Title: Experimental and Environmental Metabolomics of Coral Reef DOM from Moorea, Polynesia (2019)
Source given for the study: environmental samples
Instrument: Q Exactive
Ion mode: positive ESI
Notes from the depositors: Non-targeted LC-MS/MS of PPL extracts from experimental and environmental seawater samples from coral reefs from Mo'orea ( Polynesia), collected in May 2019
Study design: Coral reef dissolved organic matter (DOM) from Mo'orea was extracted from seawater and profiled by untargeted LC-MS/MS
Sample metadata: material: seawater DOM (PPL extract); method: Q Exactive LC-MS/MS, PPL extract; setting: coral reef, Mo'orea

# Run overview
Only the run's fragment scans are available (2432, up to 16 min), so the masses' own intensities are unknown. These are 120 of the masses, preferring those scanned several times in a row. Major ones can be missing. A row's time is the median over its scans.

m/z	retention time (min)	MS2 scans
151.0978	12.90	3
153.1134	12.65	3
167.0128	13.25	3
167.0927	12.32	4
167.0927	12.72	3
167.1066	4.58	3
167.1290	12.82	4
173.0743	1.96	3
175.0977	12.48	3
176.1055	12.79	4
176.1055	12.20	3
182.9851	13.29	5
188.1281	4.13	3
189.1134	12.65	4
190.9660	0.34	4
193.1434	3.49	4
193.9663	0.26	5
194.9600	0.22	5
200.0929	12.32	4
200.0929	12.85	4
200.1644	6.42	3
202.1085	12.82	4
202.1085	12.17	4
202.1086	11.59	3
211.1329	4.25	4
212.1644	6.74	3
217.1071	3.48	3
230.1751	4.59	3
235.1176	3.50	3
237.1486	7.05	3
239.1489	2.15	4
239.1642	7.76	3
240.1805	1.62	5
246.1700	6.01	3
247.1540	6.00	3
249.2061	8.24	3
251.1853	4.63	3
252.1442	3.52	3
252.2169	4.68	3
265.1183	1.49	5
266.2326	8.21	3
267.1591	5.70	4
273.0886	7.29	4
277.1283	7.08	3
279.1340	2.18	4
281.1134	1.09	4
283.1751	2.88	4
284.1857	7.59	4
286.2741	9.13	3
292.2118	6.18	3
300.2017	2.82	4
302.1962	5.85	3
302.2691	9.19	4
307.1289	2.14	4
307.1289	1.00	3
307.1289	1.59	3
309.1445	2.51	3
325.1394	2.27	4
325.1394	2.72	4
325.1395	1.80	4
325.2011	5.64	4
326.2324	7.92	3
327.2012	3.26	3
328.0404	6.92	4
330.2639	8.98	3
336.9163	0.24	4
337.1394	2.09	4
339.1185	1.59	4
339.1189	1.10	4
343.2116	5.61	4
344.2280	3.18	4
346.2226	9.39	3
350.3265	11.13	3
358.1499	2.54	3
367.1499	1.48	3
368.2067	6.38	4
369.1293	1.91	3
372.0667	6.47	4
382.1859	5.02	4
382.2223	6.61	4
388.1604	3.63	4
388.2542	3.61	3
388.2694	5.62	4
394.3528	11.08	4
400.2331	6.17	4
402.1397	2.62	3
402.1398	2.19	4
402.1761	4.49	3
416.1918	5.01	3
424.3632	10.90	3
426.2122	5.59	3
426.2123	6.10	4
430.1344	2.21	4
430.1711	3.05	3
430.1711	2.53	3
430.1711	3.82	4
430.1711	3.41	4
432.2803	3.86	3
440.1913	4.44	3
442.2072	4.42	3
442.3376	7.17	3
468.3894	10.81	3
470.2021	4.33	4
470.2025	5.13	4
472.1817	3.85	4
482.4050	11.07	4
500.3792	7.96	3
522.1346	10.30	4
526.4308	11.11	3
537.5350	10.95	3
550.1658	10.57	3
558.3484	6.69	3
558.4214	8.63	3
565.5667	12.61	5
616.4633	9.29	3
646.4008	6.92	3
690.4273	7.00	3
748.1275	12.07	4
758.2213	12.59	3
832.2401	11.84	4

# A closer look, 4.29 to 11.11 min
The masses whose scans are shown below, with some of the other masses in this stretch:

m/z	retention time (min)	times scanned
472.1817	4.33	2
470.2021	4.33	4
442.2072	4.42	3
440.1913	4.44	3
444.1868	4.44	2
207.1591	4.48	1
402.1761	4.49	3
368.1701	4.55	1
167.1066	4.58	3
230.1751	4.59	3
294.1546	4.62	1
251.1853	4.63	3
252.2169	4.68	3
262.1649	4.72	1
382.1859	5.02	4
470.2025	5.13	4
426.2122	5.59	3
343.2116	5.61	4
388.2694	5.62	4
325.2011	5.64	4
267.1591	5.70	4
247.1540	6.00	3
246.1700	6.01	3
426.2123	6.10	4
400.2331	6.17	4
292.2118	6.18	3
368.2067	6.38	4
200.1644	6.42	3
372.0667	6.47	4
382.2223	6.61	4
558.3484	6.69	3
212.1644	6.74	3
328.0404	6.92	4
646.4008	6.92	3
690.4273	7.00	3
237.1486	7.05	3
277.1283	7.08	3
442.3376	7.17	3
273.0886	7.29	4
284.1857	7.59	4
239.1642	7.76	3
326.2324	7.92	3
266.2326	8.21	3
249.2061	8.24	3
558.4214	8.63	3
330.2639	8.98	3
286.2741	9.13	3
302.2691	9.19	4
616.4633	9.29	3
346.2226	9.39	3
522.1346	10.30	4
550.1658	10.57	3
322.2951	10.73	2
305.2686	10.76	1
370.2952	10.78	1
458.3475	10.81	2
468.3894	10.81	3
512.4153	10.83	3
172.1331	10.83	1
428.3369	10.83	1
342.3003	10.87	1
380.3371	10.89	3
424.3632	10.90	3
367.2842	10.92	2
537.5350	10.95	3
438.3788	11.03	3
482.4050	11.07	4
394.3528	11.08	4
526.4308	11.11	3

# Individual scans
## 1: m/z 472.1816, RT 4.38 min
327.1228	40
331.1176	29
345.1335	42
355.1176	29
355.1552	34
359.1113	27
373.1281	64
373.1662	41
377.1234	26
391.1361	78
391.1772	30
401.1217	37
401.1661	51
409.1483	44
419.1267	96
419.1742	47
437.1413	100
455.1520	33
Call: Likely formula C21H26O11 ([M+NH4]+, ion C21H30NO11+). (p = 0.96).
Fragment ions: m/z 327.1228 C19H19O5+; m/z 331.1176 C18H19O6+; m/z 345.1335 C19H21O6+; m/z 355.1176 C20H19O6+; m/z 373.1281 C20H21O7+; m/z 377.1234 C19H21O8+; m/z 409.1483 C20H25O9+

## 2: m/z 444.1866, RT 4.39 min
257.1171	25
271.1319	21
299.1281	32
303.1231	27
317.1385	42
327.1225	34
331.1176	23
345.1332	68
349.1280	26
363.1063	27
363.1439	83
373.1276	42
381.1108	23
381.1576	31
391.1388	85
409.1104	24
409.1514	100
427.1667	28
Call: Likely formula C20H26O10 ([M+NH4]+, ion C20H30NO10+). (p = 0.96).
Fragment ions: m/z 299.1281 C18H19O4+; m/z 303.1231 C17H19O5+; m/z 317.1385 C18H21O5+; m/z 327.1225 C19H19O5+; m/z 331.1176 C18H19O6+; m/z 345.1332 C19H21O6+; m/z 349.1280 C18H21O7+; m/z 363.1439 C19H23O7+; m/z 373.1276 C20H21O7+; m/z 391.1388 C20H23O8+

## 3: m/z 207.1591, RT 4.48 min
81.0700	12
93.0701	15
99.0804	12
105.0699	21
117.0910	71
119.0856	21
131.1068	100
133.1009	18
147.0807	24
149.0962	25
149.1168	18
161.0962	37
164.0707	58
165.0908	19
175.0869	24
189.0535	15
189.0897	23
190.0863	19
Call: Likely formula C10H22O4 ([M+H]+, ion C10H23O4+).

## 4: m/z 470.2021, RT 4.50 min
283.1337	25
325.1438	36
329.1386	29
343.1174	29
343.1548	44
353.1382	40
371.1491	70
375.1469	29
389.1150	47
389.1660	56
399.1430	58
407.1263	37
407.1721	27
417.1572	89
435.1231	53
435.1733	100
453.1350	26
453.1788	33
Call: Likely formula C22H28O10 ([M+NH4]+, ion C22H32NO10+). (p = 0.95).
Fragment ions: m/z 325.1438 C20H21O4+; m/z 329.1386 C19H21O5+; m/z 343.1174 C19H19O6+; m/z 343.1548 C20H23O5+; m/z 353.1382 C21H21O5+; m/z 371.1491 C21H23O6+; m/z 399.1430 C22H23O7+

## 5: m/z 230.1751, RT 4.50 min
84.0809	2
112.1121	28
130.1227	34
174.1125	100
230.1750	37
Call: Likely Icaridin, CCC(C)OC(=O)N1CCCCC1CCO (C12H23NO3, [M+H]+). (p = 0.81).
Fragment ions: m/z 112.1121 C7H14N+; m/z 130.1227 C7H16NO+; m/z 174.1125 C8H16NO3+; m/z 230.1750 C12H24NO3+ precursor
Ranked candidates for C12H23NO3 [M+H]+: Icaridin, CCC(C)OC(=O)N1CCCCC1CCO, p=0.81; something else, p=0.19

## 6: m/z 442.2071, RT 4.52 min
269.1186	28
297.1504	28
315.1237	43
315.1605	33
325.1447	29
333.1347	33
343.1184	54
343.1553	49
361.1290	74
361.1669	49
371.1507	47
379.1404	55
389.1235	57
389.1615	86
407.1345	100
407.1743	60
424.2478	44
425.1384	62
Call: Likely formula C21H28O9 ([M+NH4]+, ion C21H32NO9+).

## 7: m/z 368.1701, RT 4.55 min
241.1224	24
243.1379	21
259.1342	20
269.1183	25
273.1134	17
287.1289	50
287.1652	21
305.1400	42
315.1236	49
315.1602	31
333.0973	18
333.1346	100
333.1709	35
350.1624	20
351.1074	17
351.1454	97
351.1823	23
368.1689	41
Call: Likely formula C18H22O7 ([M+NH4]+, ion C18H26NO7+).

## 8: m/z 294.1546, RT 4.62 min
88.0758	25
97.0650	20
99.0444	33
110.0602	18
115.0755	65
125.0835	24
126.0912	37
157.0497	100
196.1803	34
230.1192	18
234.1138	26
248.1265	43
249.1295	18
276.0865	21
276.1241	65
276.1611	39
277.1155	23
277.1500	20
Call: Best ion formula, uncertain: C12H24NO7+. This scan alone may not settle the call. (p = 0.80).
Fragment ions: m/z 88.0758 C4H10NO+; m/z 97.0650 C6H9O+; m/z 99.0444 C5H7O2+; m/z 110.0602 C6H8NO+; m/z 115.0755 C6H11O2+; m/z 126.0912 C7H12NO+; m/z 157.0497 C7H9O4+

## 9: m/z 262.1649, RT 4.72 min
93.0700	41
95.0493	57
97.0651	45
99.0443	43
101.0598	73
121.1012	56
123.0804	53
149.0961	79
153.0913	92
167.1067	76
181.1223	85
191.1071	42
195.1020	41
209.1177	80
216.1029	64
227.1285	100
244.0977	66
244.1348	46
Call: Best ion formula, uncertain: C12H24NO5+. (p = 0.57).
Fragment ions: m/z 93.0700 C7H9+; m/z 95.0493 C6H7O+; m/z 97.0651 C6H9O+; m/z 99.0443 C5H7O2+; m/z 101.0598 C5H9O2+; m/z 121.1012 C9H13+; m/z 123.0804 C8H11O+; m/z 149.0961 C10H13O+; m/z 153.0913 C9H13O2+; m/z 167.1067 C10H15O2+; m/z 181.1223 C11H17O2+; m/z 191.1071 C12H15O2+; m/z 195.1020 C11H15O3+; m/z 209.1177 C12H17O3+; m/z 227.1285 C12H19O4+

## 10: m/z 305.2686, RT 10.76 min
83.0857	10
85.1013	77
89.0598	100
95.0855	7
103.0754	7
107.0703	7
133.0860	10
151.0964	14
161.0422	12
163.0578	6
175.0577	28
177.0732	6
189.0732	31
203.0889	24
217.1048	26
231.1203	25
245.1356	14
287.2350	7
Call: Likely formula C17H36O4 ([M+H]+, ion C17H37O4+). (p = 0.97). Likely class: Organooxygen compounds.
Fragment ions: m/z 83.0857 C6H11+; m/z 85.1013 C6H13+; m/z 95.0855 C7H11+; m/z 103.0754 C5H11O2+; m/z 107.0703 C4H11O3+; m/z 151.0964 C6H15O4+

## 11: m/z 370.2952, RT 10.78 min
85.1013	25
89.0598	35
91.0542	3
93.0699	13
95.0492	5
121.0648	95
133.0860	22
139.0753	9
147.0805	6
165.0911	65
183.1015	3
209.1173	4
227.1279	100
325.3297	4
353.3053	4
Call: Likely formula C21H36O4 ([M+NH4]+, ion C21H40NO4+). (p = 0.99).
Fragment ions: m/z 85.1013 C6H13+; m/z 93.0699 C7H9+; m/z 95.0492 C6H7O+; m/z 121.0648 C8H9O+; m/z 139.0753 C8H11O2+; m/z 147.0805 C10H11O+; m/z 165.0911 C10H13O2+; m/z 227.1279 C12H19O4+
Ranked candidates for C21H36O4 [M+NH4]+: CCCCCCC(C)(C)c1ccc(OCCOCCOCCO)cc1, p=0.29; something else, p=0.71

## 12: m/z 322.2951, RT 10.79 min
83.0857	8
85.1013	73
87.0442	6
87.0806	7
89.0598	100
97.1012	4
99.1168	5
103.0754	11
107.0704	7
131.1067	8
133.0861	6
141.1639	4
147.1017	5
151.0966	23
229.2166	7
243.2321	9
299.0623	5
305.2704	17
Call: Elutes with scan 10, and together they fit one molecule, C17H36O4, as [M+H]+ there and [M+NH4]+ here. That would make the ion C17H40NO4+.
Fragment ions: m/z 83.0857 C6H11+; m/z 85.1013 C6H13+; m/z 87.0442 C4H7O2+; m/z 87.0806 C5H11O+; m/z 97.1012 C7H13+; m/z 99.1168 C7H15+; m/z 103.0754 C5H11O2+; m/z 107.0704 C4H11O3+; m/z 131.1067 C7H15O2+; m/z 141.1639 C10H21+; m/z 147.1017 C7H15O3+; m/z 151.0966 C6H15O4+; m/z 229.2166 C14H29O2+; m/z 243.2321 C15H31O2+
Ranked candidates for C17H36O4 [M+NH4]+: 2-[2-(2-undecoxyethoxy)ethoxy]ethanol, CCCCCCCCCCCOCCOCCOCCO, p=0.21; something else, p=0.79

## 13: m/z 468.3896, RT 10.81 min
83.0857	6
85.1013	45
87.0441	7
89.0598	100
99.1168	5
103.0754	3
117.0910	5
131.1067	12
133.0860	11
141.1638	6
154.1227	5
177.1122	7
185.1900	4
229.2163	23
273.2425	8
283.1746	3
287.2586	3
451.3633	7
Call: Likely formula C24H50O7 ([M+NH4]+, ion C24H54NO7+). (p = 0.99).
Fragment ions: m/z 83.0857 C6H11+; m/z 85.1013 C6H13+; m/z 87.0441 C4H7O2+; m/z 99.1168 C7H15+; m/z 117.0910 C6H13O2+; m/z 131.1067 C7H15O2+; m/z 141.1638 C10H21+; m/z 154.1227 C9H16NO+; m/z 185.1900 C12H25O+; m/z 229.2163 C14H29O2+; m/z 451.3633 C24H51O7+

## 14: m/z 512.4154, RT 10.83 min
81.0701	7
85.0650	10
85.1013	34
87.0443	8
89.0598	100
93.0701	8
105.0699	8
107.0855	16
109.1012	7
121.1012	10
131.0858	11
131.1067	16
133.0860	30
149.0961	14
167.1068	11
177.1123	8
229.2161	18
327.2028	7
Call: Likely formula C26H54O8 ([M+NH4]+, ion C26H58NO8+). (p = 0.91).
Fragment ions: m/z 81.0701 C6H9+; m/z 85.0650 C5H9O+; m/z 85.1013 C6H13+; m/z 87.0443 C4H7O2+; m/z 89.0598 C4H9O2+; m/z 93.0701 C7H9+; m/z 105.0699 C8H9+; m/z 107.0855 C8H11+; m/z 109.1012 C8H13+; m/z 121.1012 C9H13+; m/z 131.0858 C10H11+; m/z 131.1067 C7H15O2+; m/z 133.0860 C6H13O3+; m/z 149.0961 C10H13O+; m/z 167.1068 C10H15O2+; m/z 177.1123 C8H17O4+; m/z 229.2161 C14H29O2+

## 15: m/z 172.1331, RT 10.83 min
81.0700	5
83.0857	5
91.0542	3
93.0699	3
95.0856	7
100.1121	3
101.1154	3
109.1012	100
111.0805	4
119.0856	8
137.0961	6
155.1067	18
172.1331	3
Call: Likely formula C9H14O2 ([M+NH4]+, ion C9H18NO2+). (p = 0.83).
Fragment ions: m/z 81.0700 C6H9+; m/z 83.0857 C6H11+; m/z 95.0856 C7H11+; m/z 109.1012 C8H13+; m/z 111.0805 C7H11O+; m/z 119.0856 C9H11+; m/z 137.0961 C9H13O+; m/z 155.1067 C9H15O2+; m/z 172.1331 C9H18NO2+ precursor

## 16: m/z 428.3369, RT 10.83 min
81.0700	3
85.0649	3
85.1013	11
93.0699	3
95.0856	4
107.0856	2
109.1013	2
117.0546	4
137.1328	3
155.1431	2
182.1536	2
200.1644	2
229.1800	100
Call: Best ion formula, uncertain: C24H46NO5+. (p = 0.88).
Fragment ions: m/z 85.1013 C6H13+; m/z 229.1800 C13H25O3+

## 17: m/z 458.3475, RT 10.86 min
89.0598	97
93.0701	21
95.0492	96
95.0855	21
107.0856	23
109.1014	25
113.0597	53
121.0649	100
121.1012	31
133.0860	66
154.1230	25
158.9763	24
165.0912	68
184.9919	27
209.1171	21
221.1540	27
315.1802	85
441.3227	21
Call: The ion is C25H48NO6+. (p = 0.91).
Fragment ions: m/z 93.0701 C7H9+; m/z 95.0492 C6H7O+; m/z 95.0855 C7H11+; m/z 107.0856 C8H11+; m/z 109.1014 C8H13+; m/z 113.0597 C6H9O2+; m/z 121.0649 C8H9O+; m/z 121.1012 C9H13+; m/z 154.1230 C9H16NO+; m/z 165.0912 C10H13O2+; m/z 209.1171 C12H17O3+; m/z 221.1540 C14H21O2+; m/z 315.1802 C16H27O6+

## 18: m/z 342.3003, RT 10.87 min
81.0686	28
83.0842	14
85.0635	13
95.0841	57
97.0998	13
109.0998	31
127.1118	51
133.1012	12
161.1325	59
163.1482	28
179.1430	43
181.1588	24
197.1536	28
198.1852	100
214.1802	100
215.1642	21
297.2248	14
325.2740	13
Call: The ion is C20H40NO3+. (p = 0.91).
Fragment ions: m/z 127.1118 C8H15O+; m/z 133.1012 C10H13+; m/z 161.1325 C12H17+; m/z 163.1482 C12H19+; m/z 179.1430 C12H19O+; m/z 181.1588 C12H21O+; m/z 197.1536 C12H21O2+; m/z 198.1852 C12H24NO+; m/z 214.1802 C12H24NO2+; m/z 215.1642 C12H23O3+; m/z 325.2740 C20H37O3+

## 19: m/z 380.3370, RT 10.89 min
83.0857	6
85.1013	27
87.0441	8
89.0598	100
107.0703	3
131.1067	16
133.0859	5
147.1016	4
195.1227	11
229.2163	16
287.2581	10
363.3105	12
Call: 3,6,9,12-Tetraoxatetracosan-1-ol, CCCCCCCCCCCCOCCOCCOCCOCCO or a close isomer (C20H42O5, [M+NH4]+). (p = 0.92).
Fragment ions: m/z 83.0857 C6H11+; m/z 85.1013 C6H13+; m/z 87.0441 C4H7O2+; m/z 131.1067 C7H15O2+; m/z 195.1227 C8H19O5+; m/z 287.2581 C17H35O3+; m/z 363.3105 C20H43O5+
Ranked candidates for C20H42O5 [M+NH4]+: 3,6,9,12-Tetraoxatetracosan-1-ol, CCCCCCCCCCCCOCCOCCOCCOCCO, p=0.33; CCCCCCCCCCOCCOCCOCC(C)OCC(C)O (in silico), p=0.07; something else, p=0.60

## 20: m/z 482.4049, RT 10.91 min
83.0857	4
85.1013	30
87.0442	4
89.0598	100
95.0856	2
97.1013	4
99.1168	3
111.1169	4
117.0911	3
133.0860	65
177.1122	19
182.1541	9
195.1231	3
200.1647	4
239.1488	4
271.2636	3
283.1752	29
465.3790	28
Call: Likely formula C25H52O7 ([M+NH4]+, ion C25H56NO7+). (p = 0.98).
Fragment ions: m/z 85.1013 C6H13+; m/z 182.1541 C11H20NO+; m/z 283.1752 C12H27O7+; m/z 465.3790 C25H53O7+

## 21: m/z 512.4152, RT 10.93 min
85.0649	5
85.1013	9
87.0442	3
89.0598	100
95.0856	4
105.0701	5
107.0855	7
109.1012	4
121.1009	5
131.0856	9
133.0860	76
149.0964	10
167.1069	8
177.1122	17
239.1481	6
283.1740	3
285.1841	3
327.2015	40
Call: Likely formula C26H54O8 ([M+NH4]+, ion C26H58NO8+). (p = 0.92).
Fragment ions: m/z 85.0649 C5H9O+; m/z 85.1013 C6H13+; m/z 89.0598 C4H9O2+; m/z 105.0701 C8H9+; m/z 107.0855 C8H11+; m/z 109.1012 C8H13+; m/z 121.1009 C9H13+; m/z 131.0856 C10H11+; m/z 133.0860 C6H13O3+; m/z 149.0964 C10H13O+; m/z 167.1069 C10H15O2+; m/z 177.1122 C8H17O4+; m/z 239.1481 C10H23O6+; m/z 327.2015 C14H31O8+

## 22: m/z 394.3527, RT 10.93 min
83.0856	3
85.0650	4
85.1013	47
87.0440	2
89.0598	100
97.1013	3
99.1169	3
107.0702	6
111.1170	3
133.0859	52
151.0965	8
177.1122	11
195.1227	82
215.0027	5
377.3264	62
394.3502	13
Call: Likely formula C21H44O5 ([M+NH4]+, ion C21H48NO5+). (p = 0.93).
Fragment ions: m/z 85.0650 C5H9O+; m/z 85.1013 C6H13+; m/z 107.0702 C4H11O3+; m/z 151.0965 C6H15O4+; m/z 195.1227 C8H19O5+; m/z 377.3264 C21H45O5+; m/z 394.3502 C21H48NO5+ precursor
Ranked candidates for C21H44O5 [M+NH4]+: 2-[2-[2-(2-tridecoxyethoxy)ethoxy]ethoxy]ethanol, CCCCCCCCCCCCCOCCOCCOCCOCCO, p=0.13; 2-[2-[2-(2-tridecan-7-yloxyethoxy)ethoxy]ethoxy]ethanol, CCCCCCC(CCCCCC)OCCOCCOCCOCCO, p=0.06; CCCCCCCCCCCC(C)OCCOCCOCCOCCO (in silico), p=0.04; something else, p=0.77

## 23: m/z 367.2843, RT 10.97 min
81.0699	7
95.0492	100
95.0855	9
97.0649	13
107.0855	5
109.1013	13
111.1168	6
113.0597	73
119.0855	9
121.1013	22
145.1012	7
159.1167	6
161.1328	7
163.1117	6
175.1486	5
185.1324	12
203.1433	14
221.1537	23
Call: The ion is C22H39O4+. (p = 0.95).
Fragment ions: m/z 81.0699 C6H9+; m/z 95.0492 C6H7O+; m/z 95.0855 C7H11+; m/z 97.0649 C6H9O+; m/z 107.0855 C8H11+; m/z 109.1013 C8H13+; m/z 111.1168 C8H15+; m/z 113.0597 C6H9O2+; m/z 119.0855 C9H11+; m/z 121.1013 C9H13+; m/z 145.1012 C11H13+; m/z 159.1167 C12H15+; m/z 161.1328 C12H17+; m/z 163.1117 C11H15O+; m/z 175.1486 C13H19+; m/z 185.1324 C14H17+; m/z 221.1537 C14H21O2+

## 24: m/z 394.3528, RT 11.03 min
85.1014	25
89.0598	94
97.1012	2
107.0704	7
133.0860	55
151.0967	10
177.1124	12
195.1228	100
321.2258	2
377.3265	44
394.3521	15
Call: Likely formula C21H44O5 ([M+NH4]+, ion C21H48NO5+). (p = 0.96). Likely class: Organooxygen compounds.
Fragment ions: m/z 85.1014 C6H13+; m/z 107.0704 C4H11O3+; m/z 151.0967 C6H15O4+; m/z 195.1228 C8H19O5+; m/z 377.3265 C21H45O5+; m/z 394.3521 C21H48NO5+ precursor

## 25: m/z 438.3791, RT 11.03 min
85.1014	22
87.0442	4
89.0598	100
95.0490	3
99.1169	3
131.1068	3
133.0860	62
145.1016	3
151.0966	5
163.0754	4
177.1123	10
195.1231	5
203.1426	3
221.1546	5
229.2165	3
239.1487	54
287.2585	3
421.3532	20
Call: Likely formula C23H48O6 ([M+NH4]+, ion C23H52NO6+). (p = 0.96).
Fragment ions: m/z 85.1014 C6H13+; m/z 151.0966 C6H15O4+; m/z 195.1231 C8H19O5+; m/z 221.1546 C14H21O2+; m/z 239.1487 C10H23O6+; m/z 421.3532 C23H49O6+

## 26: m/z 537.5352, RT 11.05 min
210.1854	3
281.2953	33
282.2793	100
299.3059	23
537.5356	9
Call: The ion is C34H69N2O2+. (p = 1.00). Likely class: Fatty Acyls.
Fragment ions: m/z 281.2953 C18H37N2+; m/z 282.2793 C18H36NO+; m/z 299.3059 C18H39N2O+; m/z 537.5356 C34H69N2O2+ precursor

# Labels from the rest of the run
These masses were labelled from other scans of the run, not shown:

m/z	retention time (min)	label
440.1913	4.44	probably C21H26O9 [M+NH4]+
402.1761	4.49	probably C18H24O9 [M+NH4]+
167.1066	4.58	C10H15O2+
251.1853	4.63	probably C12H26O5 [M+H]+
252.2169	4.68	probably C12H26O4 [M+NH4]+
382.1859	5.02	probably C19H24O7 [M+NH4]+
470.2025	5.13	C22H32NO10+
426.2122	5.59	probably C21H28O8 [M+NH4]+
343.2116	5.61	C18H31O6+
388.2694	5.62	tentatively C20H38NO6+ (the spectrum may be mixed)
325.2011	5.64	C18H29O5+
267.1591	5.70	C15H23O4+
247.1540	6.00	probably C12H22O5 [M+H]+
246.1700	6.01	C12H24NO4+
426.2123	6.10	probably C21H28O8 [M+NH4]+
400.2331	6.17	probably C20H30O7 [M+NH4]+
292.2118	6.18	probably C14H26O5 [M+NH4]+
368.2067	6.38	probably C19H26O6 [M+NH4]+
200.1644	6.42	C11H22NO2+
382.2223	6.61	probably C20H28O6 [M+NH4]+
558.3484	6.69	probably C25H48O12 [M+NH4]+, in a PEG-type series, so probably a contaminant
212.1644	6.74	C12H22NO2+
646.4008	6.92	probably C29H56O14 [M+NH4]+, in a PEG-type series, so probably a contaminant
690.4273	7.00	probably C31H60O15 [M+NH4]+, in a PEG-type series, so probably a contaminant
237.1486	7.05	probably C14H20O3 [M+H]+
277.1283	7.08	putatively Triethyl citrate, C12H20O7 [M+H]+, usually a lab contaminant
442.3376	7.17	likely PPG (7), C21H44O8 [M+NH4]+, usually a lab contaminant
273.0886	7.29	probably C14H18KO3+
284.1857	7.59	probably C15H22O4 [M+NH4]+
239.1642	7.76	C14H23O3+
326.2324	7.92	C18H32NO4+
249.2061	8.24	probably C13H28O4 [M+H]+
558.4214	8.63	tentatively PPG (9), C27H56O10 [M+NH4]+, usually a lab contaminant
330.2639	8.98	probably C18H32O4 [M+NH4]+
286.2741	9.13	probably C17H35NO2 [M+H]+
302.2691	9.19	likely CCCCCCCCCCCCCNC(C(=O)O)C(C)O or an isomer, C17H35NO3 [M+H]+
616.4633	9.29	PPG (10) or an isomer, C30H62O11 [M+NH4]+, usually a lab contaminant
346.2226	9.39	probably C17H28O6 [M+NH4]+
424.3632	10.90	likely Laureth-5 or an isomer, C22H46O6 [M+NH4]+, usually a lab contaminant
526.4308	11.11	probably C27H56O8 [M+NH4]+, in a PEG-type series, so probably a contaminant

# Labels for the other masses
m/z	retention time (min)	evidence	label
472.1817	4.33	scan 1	probably C21H26O11 [M+NH4]+
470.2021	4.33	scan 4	probably C22H28O10 [M+NH4]+
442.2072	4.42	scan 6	probably C21H28O9 [M+NH4]+
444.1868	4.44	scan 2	probably C20H26O10 [M+NH4]+
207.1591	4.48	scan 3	probably C10H22O4 [M+H]+
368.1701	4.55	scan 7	probably C18H22O7 [M+NH4]+
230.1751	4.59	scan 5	likely Icaridin, C12H23NO3 [M+H]+
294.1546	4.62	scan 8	tentatively C12H24NO7+
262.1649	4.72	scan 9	tentatively C12H24NO5+
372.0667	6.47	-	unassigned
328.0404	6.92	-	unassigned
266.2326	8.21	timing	probably [M+NH4]+ of the molecule that gives 249.2061 (C13H28O4)
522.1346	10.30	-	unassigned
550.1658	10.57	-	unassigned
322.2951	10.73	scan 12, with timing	probably [M+NH4]+ of the molecule that gives 305.2686 (C17H36O4)
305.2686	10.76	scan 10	probably C17H36O4 [M+H]+
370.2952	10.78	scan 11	probably C21H36O4 [M+NH4]+, in a PEG-type series, so probably a contaminant
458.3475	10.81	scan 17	C25H48NO6+, in a PEG-type series, so probably a contaminant
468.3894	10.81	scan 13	probably C24H50O7 [M+NH4]+, in a PEG-type series, so probably a contaminant
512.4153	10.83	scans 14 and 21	probably C26H54O8 [M+NH4]+, in a PEG-type series, so probably a contaminant
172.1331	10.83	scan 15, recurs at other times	probably C9H14O2 [M+NH4]+ (perhaps background, or a peak's tail)
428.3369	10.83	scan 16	tentatively C24H46NO5+
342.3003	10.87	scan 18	C20H40NO3+
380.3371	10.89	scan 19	3,6,9,12-Tetraoxatetracosan-1-ol or an isomer, C20H42O5 [M+NH4]+, usually a lab contaminant
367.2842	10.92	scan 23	C22H39O4+
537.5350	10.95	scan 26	C34H69N2O2+
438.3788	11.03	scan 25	probably C23H48O6 [M+NH4]+, in a PEG-type series, so probably a contaminant
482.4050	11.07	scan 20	probably C25H52O7 [M+NH4]+, in a PEG-type series, so probably a contaminant
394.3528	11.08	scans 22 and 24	probably C21H44O5 [M+NH4]+, in a PEG-type series, so probably a contaminant

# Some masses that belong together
- At 8.24 min, 2 masses probably come from one molecule, C13H28O4: 249.2061 [M+H]+ and 266.2326 [M+NH4]+.
- At 10.76 min, 2 masses probably come from one molecule, C17H36O4: 305.2686 [M+H]+ and 322.2951 [M+NH4]+.